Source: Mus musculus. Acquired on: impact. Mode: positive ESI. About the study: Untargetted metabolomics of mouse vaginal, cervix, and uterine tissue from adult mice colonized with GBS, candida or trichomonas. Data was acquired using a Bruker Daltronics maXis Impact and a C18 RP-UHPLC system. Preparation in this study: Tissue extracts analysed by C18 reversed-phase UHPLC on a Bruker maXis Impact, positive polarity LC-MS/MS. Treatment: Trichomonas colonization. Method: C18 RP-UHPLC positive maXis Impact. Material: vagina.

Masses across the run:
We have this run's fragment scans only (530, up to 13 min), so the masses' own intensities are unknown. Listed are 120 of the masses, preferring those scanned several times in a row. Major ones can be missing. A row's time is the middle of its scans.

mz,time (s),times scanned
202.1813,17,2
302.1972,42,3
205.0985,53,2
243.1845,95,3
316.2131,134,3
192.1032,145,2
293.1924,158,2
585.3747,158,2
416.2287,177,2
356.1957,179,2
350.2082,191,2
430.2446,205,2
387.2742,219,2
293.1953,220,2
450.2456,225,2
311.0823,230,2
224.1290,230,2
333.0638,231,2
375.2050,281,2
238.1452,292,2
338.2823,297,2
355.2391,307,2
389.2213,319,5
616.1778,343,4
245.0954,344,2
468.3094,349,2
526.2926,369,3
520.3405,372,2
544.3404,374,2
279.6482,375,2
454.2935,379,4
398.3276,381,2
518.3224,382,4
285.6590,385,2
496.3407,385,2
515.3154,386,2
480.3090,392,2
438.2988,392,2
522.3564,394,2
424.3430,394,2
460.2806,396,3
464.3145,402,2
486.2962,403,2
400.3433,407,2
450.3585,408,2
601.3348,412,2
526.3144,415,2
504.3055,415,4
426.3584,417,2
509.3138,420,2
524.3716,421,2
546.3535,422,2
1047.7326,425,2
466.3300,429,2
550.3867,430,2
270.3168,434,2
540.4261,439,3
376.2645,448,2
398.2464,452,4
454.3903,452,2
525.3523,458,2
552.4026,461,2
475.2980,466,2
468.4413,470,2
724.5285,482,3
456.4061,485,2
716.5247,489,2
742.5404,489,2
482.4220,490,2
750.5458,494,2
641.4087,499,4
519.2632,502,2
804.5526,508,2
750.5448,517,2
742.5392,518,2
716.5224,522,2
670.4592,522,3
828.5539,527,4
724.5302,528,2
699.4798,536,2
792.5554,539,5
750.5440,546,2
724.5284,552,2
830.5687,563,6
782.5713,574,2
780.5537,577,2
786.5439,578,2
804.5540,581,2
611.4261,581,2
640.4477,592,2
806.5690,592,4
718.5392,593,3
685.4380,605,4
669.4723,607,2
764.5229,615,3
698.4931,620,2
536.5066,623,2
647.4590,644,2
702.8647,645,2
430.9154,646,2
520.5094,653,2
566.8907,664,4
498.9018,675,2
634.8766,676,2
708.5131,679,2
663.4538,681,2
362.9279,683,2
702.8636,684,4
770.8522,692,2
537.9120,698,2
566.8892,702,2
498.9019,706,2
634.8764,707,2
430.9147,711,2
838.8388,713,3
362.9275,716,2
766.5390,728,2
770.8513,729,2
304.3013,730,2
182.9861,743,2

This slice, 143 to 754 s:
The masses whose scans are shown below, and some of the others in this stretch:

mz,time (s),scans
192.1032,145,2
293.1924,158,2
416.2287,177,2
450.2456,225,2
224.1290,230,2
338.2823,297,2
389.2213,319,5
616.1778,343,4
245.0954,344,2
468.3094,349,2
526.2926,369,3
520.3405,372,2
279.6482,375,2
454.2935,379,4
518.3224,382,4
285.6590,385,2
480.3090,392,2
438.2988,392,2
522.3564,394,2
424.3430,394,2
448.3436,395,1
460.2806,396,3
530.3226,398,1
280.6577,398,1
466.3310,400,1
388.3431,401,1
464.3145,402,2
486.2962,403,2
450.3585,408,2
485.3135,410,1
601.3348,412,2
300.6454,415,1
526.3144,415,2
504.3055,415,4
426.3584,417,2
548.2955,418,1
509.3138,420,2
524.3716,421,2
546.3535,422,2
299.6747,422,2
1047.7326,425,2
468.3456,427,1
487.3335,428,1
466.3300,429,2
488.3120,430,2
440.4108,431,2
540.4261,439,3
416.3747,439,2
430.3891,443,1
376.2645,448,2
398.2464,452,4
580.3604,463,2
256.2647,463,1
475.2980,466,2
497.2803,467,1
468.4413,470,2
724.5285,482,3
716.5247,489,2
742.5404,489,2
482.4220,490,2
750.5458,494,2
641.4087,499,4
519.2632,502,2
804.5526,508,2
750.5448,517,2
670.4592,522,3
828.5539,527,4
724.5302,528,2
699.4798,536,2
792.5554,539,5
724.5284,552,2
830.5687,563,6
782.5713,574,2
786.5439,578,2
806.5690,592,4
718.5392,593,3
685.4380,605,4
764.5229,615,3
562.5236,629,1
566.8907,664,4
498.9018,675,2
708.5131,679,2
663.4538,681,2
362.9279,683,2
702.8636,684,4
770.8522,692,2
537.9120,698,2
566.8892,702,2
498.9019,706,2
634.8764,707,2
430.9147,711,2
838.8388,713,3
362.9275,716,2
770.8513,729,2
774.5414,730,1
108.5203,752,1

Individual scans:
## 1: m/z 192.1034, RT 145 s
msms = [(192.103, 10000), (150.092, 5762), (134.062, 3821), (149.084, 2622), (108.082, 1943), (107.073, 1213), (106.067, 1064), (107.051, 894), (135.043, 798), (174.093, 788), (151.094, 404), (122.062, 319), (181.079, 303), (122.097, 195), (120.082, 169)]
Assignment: Fragments with one fitting formula: 150.092 C9H12NO+, 122.062 C7H8NO+, 108.082 C7H10N+.

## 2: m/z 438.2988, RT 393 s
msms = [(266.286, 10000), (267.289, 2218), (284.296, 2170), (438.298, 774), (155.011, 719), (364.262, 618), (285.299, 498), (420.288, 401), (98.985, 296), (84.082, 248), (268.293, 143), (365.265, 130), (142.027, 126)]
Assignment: Lipid LPE O-16:1 (C21H44NO6P, [M+H]+), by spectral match. (ether lysophosphatidylethanolamine).
Peak assignments:
- 438.298: C21H45NO6P+ (precursor)
- 284.296: C18H38NO+
- 266.286: C18H36N+
- 155.011: C3H8O5P+
- 142.027: C2H9NO4P+
- 98.985: H4O4P+
- 84.082: C5H10N+

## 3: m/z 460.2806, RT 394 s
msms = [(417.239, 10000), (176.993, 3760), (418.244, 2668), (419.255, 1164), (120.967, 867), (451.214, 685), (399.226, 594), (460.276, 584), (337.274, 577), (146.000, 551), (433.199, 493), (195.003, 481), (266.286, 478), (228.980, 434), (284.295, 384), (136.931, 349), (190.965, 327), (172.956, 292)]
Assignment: Elutes with scan 2, and the two masses fit one molecule, C21H44NO6P, as [M+H]+ there and [M+Na]+ here. That would make the ion C21H44NNaO6P+.

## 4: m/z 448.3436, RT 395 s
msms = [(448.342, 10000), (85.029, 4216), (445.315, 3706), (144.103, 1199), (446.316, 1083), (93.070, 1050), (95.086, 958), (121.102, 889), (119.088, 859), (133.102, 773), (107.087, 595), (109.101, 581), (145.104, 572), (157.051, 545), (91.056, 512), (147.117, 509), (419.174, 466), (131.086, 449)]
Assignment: Fragments with one fitting formula: 144.103 C7H14NO2+, 133.102 C10H13+, 131.086 C10H11+, 121.102 C9H13+, 107.087 C8H11+, 95.086 C7H11+, 93.070 C7H9+, 85.029 C4H5O2+.

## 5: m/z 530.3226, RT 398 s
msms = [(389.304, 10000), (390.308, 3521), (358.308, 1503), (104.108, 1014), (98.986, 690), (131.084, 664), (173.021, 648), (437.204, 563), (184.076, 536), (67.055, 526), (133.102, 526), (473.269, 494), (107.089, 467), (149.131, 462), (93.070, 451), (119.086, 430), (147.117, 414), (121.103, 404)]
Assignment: Ion formula C27H49NO7P+; adduct and structure open. A better scan would help confirm this.

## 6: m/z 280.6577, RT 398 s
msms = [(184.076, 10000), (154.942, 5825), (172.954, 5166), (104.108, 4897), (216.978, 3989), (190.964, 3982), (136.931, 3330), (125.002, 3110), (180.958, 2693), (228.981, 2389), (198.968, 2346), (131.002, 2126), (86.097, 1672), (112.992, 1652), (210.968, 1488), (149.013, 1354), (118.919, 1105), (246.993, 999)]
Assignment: No confident match or formula.

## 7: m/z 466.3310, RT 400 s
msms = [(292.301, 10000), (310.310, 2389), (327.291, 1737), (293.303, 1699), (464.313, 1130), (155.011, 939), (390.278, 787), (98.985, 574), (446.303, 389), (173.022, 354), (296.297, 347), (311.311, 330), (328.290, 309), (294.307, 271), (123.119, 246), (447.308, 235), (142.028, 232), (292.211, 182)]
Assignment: Probably LPE O-18:1, C23H48NO6P, as [M+H]+. (p = 0.89).
Peak assignments:
- 327.291: C20H39O3+
- 292.301: C20H38N+
- 155.011: C3H8O5P+
- 98.985: H4O4P+

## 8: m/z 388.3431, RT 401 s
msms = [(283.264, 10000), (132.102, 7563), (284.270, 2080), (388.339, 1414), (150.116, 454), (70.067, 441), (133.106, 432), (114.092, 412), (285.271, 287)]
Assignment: [M+H]+ of C22H45NO4; probably 2-[bis(2-hydroxyethyl)amino]ethyl hexadecanoate, CCCCCCCCCCCCCCCC(=O)OCCN(CCO)CCO or a near isomer. (p = 0.71). Likely class: Fatty Acyls.
Peak assignments:
- 283.264: C18H35O2+
- 132.102: C6H14NO2+
- 114.092: C6H12NO+

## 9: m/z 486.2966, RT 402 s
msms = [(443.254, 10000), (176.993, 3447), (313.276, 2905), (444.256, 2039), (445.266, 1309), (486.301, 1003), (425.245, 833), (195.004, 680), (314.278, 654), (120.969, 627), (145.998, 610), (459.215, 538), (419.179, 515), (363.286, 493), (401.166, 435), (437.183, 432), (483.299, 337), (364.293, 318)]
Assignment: Ion formula C23H46NNaO6P+; adduct and structure open. A better scan would help confirm this.

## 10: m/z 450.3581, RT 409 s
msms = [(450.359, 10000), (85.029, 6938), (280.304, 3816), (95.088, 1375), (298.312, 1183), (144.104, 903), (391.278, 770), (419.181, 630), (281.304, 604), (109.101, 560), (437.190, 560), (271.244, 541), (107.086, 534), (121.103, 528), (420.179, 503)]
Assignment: Fragments with one fitting formula: 121.103 C9H13+, 107.086 C8H11+, 85.029 C4H5O2+.

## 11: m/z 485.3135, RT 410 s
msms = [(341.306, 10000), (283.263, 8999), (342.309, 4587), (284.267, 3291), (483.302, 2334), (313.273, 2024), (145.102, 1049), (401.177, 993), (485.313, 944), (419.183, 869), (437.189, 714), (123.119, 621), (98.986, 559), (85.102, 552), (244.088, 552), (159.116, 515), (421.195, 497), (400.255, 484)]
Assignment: Fragments with one fitting formula: 145.102 C11H13+, 85.102 C6H13+.

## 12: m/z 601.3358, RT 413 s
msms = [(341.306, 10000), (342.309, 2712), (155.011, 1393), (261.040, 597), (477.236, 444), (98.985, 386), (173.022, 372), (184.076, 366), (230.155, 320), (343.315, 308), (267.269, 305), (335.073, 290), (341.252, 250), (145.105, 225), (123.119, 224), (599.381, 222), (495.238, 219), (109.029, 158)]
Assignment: Ion formula C27H54O12P+; adduct and structure open.

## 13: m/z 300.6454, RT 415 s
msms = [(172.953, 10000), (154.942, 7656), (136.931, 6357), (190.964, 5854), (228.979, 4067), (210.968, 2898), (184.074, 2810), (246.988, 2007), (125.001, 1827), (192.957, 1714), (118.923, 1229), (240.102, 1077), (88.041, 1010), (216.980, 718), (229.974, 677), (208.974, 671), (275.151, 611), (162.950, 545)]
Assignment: Likely inorganic or metal-containing ion. (p = 0.80)

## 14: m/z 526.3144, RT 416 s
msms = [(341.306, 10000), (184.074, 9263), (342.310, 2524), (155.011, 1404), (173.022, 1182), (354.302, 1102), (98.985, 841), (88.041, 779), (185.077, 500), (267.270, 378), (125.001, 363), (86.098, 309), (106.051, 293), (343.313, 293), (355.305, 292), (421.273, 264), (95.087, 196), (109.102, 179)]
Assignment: A weak lead: LPS 18:0, C24H48NO9P, [M+H]+. (p = 0.58).
Peak assignments:
- 354.302: C21H40NO3+
- 341.306: C21H41O3+
- 184.074: C5H15NO4P+
- 173.022: C3H10O6P+
- 155.011: C3H8O5P+
- 98.985: H4O4P+
- 88.041: C3H6NO2+

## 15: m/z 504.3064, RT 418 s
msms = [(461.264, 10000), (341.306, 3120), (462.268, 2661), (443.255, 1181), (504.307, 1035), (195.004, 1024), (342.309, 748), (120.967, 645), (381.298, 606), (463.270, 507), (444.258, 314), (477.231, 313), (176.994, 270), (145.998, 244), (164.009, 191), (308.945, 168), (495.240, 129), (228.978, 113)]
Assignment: Ion formula C23H48NNaO7P+; adduct and structure open. A better scan would help confirm this.

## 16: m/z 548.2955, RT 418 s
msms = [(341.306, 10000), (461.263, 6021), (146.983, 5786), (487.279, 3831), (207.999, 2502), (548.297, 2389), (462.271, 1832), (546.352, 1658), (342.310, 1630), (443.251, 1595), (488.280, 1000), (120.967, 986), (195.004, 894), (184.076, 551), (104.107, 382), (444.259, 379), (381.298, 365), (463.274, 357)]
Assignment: Comes out with scan 14, and together they fit one molecule, C24H48NO9P, as [M+H]+ there and [M+Na]+ here. That would make the ion C24H48NNaO9P+.

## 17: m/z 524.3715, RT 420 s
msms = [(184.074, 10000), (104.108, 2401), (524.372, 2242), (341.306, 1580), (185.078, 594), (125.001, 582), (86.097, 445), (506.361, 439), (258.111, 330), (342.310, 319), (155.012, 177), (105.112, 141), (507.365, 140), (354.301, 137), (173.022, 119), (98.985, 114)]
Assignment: Lipid: LPC 18:0 (C26H54NO7P, [M+H]+).
Peak assignments:
- 524.372: C26H55NO7P+ (precursor)
- 341.306: C21H41O3+
- 184.074: C5H15NO4P+
- 125.001: C2H6O4P+
- 104.108: C5H14NO+
- 86.097: C5H12N+

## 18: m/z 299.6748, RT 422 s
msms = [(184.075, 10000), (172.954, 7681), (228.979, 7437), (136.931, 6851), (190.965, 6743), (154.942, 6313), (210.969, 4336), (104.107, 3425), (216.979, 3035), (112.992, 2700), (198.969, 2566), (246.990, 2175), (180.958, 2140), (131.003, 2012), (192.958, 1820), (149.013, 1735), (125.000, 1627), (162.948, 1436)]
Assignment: Unknown.

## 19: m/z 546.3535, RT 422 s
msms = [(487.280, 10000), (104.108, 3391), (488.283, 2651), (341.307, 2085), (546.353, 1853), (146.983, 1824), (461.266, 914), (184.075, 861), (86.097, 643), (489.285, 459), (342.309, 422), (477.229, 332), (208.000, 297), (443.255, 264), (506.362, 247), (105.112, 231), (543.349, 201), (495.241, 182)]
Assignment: Comes out with scan 17, and together they fit one molecule, C26H54NO7P, as [M+H]+ there and [M+Na]+ here. A weak lead: LPC 18:0, C26H54NO7P, [M+Na]+.

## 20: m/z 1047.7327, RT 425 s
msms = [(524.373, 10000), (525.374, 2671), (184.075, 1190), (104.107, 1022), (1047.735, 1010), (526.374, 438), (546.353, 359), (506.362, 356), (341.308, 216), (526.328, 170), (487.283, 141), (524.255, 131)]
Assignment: Comes out with scan 17, and the two masses fit one molecule, C26H54NO7P, as [M+H]+ there and [2M+H]+ here. That would make the ion C52H109N2O14P2+.

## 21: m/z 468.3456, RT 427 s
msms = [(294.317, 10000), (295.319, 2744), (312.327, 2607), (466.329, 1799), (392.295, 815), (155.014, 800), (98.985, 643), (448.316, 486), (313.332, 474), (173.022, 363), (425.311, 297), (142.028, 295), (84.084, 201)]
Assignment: A weak lead: LPE O-18:0, C23H50NO6P, [M+H]+. The call may need more than this one scan. (p = 0.52).
Peak assignments:
- 392.295: C20H43NO4P+ loss of C3H8O2
- 294.317: C20H40N+
- 98.985: H4O4P+

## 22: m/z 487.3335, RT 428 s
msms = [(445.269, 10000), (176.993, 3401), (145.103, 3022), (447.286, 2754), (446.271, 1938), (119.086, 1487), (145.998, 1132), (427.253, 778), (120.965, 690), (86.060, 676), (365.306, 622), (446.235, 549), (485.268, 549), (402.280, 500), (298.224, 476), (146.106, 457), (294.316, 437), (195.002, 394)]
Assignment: Fragments with one fitting formula: 145.103 C11H13+, 119.086 C9H11+, 86.060 C4H8NO+.

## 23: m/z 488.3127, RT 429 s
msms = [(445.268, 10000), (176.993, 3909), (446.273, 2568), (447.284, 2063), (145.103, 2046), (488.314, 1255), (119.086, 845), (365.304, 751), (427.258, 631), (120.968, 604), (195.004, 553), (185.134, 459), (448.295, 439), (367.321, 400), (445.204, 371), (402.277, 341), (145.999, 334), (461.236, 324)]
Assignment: Ion formula C23H48NNaO6P+; adduct and structure open. A better scan would help confirm this.

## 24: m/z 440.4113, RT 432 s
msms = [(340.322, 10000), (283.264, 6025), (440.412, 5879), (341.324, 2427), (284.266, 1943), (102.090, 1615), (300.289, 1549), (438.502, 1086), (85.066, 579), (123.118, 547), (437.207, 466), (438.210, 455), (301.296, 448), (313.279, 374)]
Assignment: Ion formula C27H54NO3+; adduct and structure open. A better scan would help confirm this.

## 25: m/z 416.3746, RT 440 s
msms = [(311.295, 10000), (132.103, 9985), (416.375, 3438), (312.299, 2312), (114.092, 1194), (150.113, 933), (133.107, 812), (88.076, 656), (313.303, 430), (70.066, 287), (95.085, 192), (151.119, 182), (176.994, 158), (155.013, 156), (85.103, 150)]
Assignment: Best ion formula, uncertain: C24H50NO4+. This ion alone may not settle the call.

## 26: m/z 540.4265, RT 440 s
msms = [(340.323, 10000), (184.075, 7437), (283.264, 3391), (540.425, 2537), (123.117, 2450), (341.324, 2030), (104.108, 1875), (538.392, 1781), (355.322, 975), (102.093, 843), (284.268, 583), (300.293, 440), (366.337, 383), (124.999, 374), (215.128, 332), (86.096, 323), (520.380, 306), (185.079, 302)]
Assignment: Fragments with one fitting formula: 123.117 C9H15+, 104.108 C5H14NO+, 102.093 C5H12NO+. Possible markers: 104.108 (choline).

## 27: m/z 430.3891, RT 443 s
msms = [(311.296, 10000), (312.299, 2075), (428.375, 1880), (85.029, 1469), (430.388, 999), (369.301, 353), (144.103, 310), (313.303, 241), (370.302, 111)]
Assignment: Best ion formula, uncertain: C25H52NO4+. (p = 0.69).
Peak assignments:
- 430.388: C25H52NO4+ (precursor)
- 311.296: C20H39O2+
- 85.029: C4H5O2+
Possible structures for C25H52NO4 [M]+ (probability):
- bis(2-hydroxyethyl)-methyl-(2-octadecanoyloxyethyl)azanium, CCCCCCCCCCCCCCCCCC(=O)OCC[N+](C)(CCO)CCO 0.21
- something else 0.79

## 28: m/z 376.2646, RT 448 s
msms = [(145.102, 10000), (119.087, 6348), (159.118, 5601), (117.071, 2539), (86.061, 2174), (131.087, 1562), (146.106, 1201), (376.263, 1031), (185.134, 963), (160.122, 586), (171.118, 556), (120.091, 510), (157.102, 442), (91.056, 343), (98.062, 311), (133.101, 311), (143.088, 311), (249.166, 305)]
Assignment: Likely formula C26H33NO ([M+H]+, ion C26H34NO+). (p = 0.88).
Peak assignments:
- 376.263: C26H34NO+ (precursor)
- 185.134: C14H17+
- 171.118: C13H15+
- 159.118: C12H15+
- 157.102: C12H13+
- 145.102: C11H13+
- 131.087: C10H11+
- 119.087: C9H11+
- 117.071: C9H9+
- 86.061: C4H8NO+

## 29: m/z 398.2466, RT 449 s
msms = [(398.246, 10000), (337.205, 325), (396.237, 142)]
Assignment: Appears at about the same time as scan 28, and together they fit one molecule, C26H33NO, as [M+H]+ there and [M+Na]+ here. The ion is then C26H33NNaO+.

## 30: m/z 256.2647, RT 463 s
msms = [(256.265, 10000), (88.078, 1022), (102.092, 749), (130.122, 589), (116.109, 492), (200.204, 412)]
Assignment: Likely formula C16H33NO ([M+H]+, ion C16H34NO+).

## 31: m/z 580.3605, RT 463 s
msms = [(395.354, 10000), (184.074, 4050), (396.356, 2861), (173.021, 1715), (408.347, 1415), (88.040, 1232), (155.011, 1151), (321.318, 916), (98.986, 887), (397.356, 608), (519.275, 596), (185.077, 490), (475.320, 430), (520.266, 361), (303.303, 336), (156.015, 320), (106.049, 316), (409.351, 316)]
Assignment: A weak lead: LPS 22:1, C28H54NO9P, [M+H]+. A better scan would help confirm this. (p = 0.66).
Peak assignments:
- 475.320: C25H48O6P+
- 395.354: C25H47O3+
- 321.318: C22H41O+
- 184.074: C5H15NO4P+
- 155.011: C3H8O5P+
- 98.986: H4O4P+
- 88.040: C3H6NO2+

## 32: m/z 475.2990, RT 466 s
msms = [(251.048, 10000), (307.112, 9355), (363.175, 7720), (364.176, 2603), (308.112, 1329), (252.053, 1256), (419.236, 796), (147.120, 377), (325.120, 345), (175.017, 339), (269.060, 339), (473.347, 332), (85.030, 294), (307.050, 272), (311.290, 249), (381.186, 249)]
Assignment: Likely formula C28H43O4P ([M+H]+, ion C28H44O4P+). (p = 0.90). Likely class: Organic phosphoric acids and derivatives.
Peak assignments:
- 363.175: C20H28O4P+
- 307.112: C16H20O4P+
- 251.048: C12H12O4P+

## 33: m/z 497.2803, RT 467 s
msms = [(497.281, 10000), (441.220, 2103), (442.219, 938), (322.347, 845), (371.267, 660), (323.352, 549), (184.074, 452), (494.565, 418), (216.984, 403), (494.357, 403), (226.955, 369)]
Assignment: Comes out with scan 32, and together they fit one molecule, C28H43O4P, as [M+H]+ there and [M+Na]+ here. Without that clue: Tentatively Cc1c(C)c(S(=O)(=O)NC(N)=NCCCC(N)C(=O)OC(C)(C)C)c(C)c2c1OC(C)(C)CC2 (C24H40N4O5S, [M+H]+). A better scan would help confirm this. (p = 0.53).
Peak assignments:
- 497.281: C24H41N4O5S+ (precursor)
- 441.220: C20H33N4O5S+ loss of C4H8
- 371.267: C18H35N4O4+
Possible structures for C24H40N4O5S [M+H]+ (probability):
- Cc1c(C)c(S(=O)(=O)NC(N)=NCCCC(N)C(=O)OC(C)(C)C)c(C)c2c1OC(C)(C)CC2 0.53
- something else 0.47

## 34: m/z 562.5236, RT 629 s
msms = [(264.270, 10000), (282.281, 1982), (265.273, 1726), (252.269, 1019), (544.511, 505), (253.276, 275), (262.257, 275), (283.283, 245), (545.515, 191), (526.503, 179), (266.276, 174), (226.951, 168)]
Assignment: A weak lead: Cer 36:3;O2, C36H67NO3, [M+H]+. (p = 0.57).
Peak assignments:
- 544.511: C36H66NO2+ loss of H2O
- 282.281: C18H36NO+
- 264.270: C18H34N+

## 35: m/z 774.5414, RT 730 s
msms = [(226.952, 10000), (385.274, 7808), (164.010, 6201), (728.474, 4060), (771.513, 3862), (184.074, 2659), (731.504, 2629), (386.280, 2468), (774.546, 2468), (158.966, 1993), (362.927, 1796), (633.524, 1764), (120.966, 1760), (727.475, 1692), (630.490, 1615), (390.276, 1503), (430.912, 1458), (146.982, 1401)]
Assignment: Best ion formula, uncertain: C45H77NO7P+.

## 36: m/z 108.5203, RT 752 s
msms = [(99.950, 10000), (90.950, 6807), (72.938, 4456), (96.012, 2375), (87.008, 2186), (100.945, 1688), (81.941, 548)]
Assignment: Likely inorganic or metal-containing ion. (p = 0.80)

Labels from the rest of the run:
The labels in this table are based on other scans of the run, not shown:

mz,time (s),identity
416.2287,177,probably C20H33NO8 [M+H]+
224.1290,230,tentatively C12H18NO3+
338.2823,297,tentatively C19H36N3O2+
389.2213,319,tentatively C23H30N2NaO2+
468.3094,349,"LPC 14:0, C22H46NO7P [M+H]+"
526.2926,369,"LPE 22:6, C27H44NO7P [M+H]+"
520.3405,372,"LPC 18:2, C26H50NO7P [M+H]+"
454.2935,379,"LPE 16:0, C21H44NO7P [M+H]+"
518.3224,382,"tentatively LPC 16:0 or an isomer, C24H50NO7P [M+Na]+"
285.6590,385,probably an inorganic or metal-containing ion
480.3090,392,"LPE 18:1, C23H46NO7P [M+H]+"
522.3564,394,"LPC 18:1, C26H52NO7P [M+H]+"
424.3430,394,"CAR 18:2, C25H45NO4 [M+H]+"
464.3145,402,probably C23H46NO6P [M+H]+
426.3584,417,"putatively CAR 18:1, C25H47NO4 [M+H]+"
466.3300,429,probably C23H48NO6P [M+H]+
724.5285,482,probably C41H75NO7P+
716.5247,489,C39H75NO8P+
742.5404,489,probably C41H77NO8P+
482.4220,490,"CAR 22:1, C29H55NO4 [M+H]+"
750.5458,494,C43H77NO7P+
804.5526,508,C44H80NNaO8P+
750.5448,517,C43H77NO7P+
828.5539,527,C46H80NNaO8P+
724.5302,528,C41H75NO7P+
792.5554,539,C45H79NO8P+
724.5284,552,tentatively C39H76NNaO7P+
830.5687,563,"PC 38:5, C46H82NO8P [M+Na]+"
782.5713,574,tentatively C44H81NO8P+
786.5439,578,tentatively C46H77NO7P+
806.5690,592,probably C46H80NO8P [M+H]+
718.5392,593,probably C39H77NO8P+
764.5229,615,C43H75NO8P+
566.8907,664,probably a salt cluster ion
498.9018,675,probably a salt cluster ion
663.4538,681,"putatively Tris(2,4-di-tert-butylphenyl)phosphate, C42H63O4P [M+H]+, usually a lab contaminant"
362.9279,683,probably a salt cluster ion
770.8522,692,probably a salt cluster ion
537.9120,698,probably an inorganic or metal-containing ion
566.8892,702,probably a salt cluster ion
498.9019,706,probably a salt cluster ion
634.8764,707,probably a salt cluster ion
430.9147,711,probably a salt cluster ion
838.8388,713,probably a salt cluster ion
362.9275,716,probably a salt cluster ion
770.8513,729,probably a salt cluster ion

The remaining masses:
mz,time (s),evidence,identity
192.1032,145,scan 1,unassigned
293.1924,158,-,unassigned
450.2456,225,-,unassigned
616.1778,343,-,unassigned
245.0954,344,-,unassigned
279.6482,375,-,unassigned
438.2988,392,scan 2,"putatively LPE O-16:1, C21H44NO6P [M+H]+"
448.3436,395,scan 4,unassigned
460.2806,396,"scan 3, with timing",probably [M+Na]+ of the molecule that gives 438.2988 (putatively LPE O-16:1)
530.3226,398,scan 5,probably C27H49NO7P+
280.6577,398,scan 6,unassigned
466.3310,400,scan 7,"likely LPE O-18:1, C23H48NO6P [M+H]+"
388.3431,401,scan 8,"likely 2-[bis(2-hydroxyethyl)amino]ethyl hexadecanoate or an isomer, C22H45NO4 [M+H]+, usually a lab contaminant"
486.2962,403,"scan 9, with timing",probably [M+Na]+ of the molecule that gives 464.3145 (C23H46NO6P)
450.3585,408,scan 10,unassigned
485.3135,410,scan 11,unassigned
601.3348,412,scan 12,probably C27H54O12P+
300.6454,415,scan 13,probably an inorganic or metal-containing ion
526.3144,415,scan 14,"tentatively LPS 18:0, C24H48NO9P [M+H]+"
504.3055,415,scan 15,probably C23H48NNaO7P+
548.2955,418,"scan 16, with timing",probably [M+Na]+ of the molecule that gives 526.3144 (tentatively LPS 18:0)
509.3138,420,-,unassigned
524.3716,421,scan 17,"LPC 18:0, C26H54NO7P [M+H]+"
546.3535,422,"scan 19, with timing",probably [M+Na]+ of the molecule that gives 524.3716 (LPC 18:0)
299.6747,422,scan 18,unassigned
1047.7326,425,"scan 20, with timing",probably [2M+H]+ of the molecule that gives 524.3716 (LPC 18:0)
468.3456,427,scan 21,"tentatively LPE O-18:0, C23H50NO6P [M+H]+"
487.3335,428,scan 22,unassigned
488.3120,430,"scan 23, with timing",probably [M+Na]+ of the molecule that gives 466.3300 (C23H48NO6P)
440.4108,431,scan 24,probably C27H54NO3+
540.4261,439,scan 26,unassigned
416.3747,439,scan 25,tentatively C24H50NO4+
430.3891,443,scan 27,tentatively C25H52NO4+
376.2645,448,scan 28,probably C26H33NO [M+H]+
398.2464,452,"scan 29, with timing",probably [M+Na]+ of the molecule that gives 376.2645 (C26H33NO)
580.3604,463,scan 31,"tentatively LPS 22:1, C28H54NO9P [M+H]+"
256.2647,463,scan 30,probably C16H33NO [M+H]+
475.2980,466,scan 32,probably C28H43O4P [M+H]+
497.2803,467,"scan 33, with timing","tentatively Cc1c(C)c(S(=O)(=O)NC(N)=NCCCC(N)C(=O)OC(C)(C)C)c(C)c2c1OC(C)(C)CC2, C24H40N4O5S [M+H]+, though it may just be [M+Na]+ of the molecule that gives 475.2980 (C28H43O4P)"
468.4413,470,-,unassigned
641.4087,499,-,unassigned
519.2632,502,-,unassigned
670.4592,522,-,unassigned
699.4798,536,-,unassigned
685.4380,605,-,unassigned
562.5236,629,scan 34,"tentatively Cer 36:3;O2, C36H67NO3 [M+H]+"
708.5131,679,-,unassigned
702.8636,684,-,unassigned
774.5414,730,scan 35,tentatively C45H77NO7P+
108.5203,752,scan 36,probably an inorganic or metal-containing ion

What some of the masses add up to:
- At 392 s, 2 masses probably come from one molecule, putatively LPE O-16:1 (C21H44NO6P): 438.2988 [M+H]+ and 460.2806 [M+Na]+.
- At 402 s, 2 masses probably come from one molecule, C23H46NO6P: 464.3145 [M+H]+ and 486.2962 [M+Na]+.
- At 415 s, 2 masses probably come from one molecule, tentatively LPS 18:0 (C24H48NO9P): 526.3144 [M+H]+ and 548.2955 [M+Na]+.
- At 421 s, 3 masses probably come from one molecule, LPC 18:0 (C26H54NO7P): 524.3716 [M+H]+, 546.3535 [M+Na]+ and 1047.7326 [2M+H]+.
- At 429 s, 2 masses probably come from one molecule, C23H48NO6P: 466.3300 [M+H]+ and 488.3120 [M+Na]+.
- At 448 s, 2 masses probably come from one molecule, C26H33NO: 376.2645 [M+H]+ and 398.2464 [M+Na]+.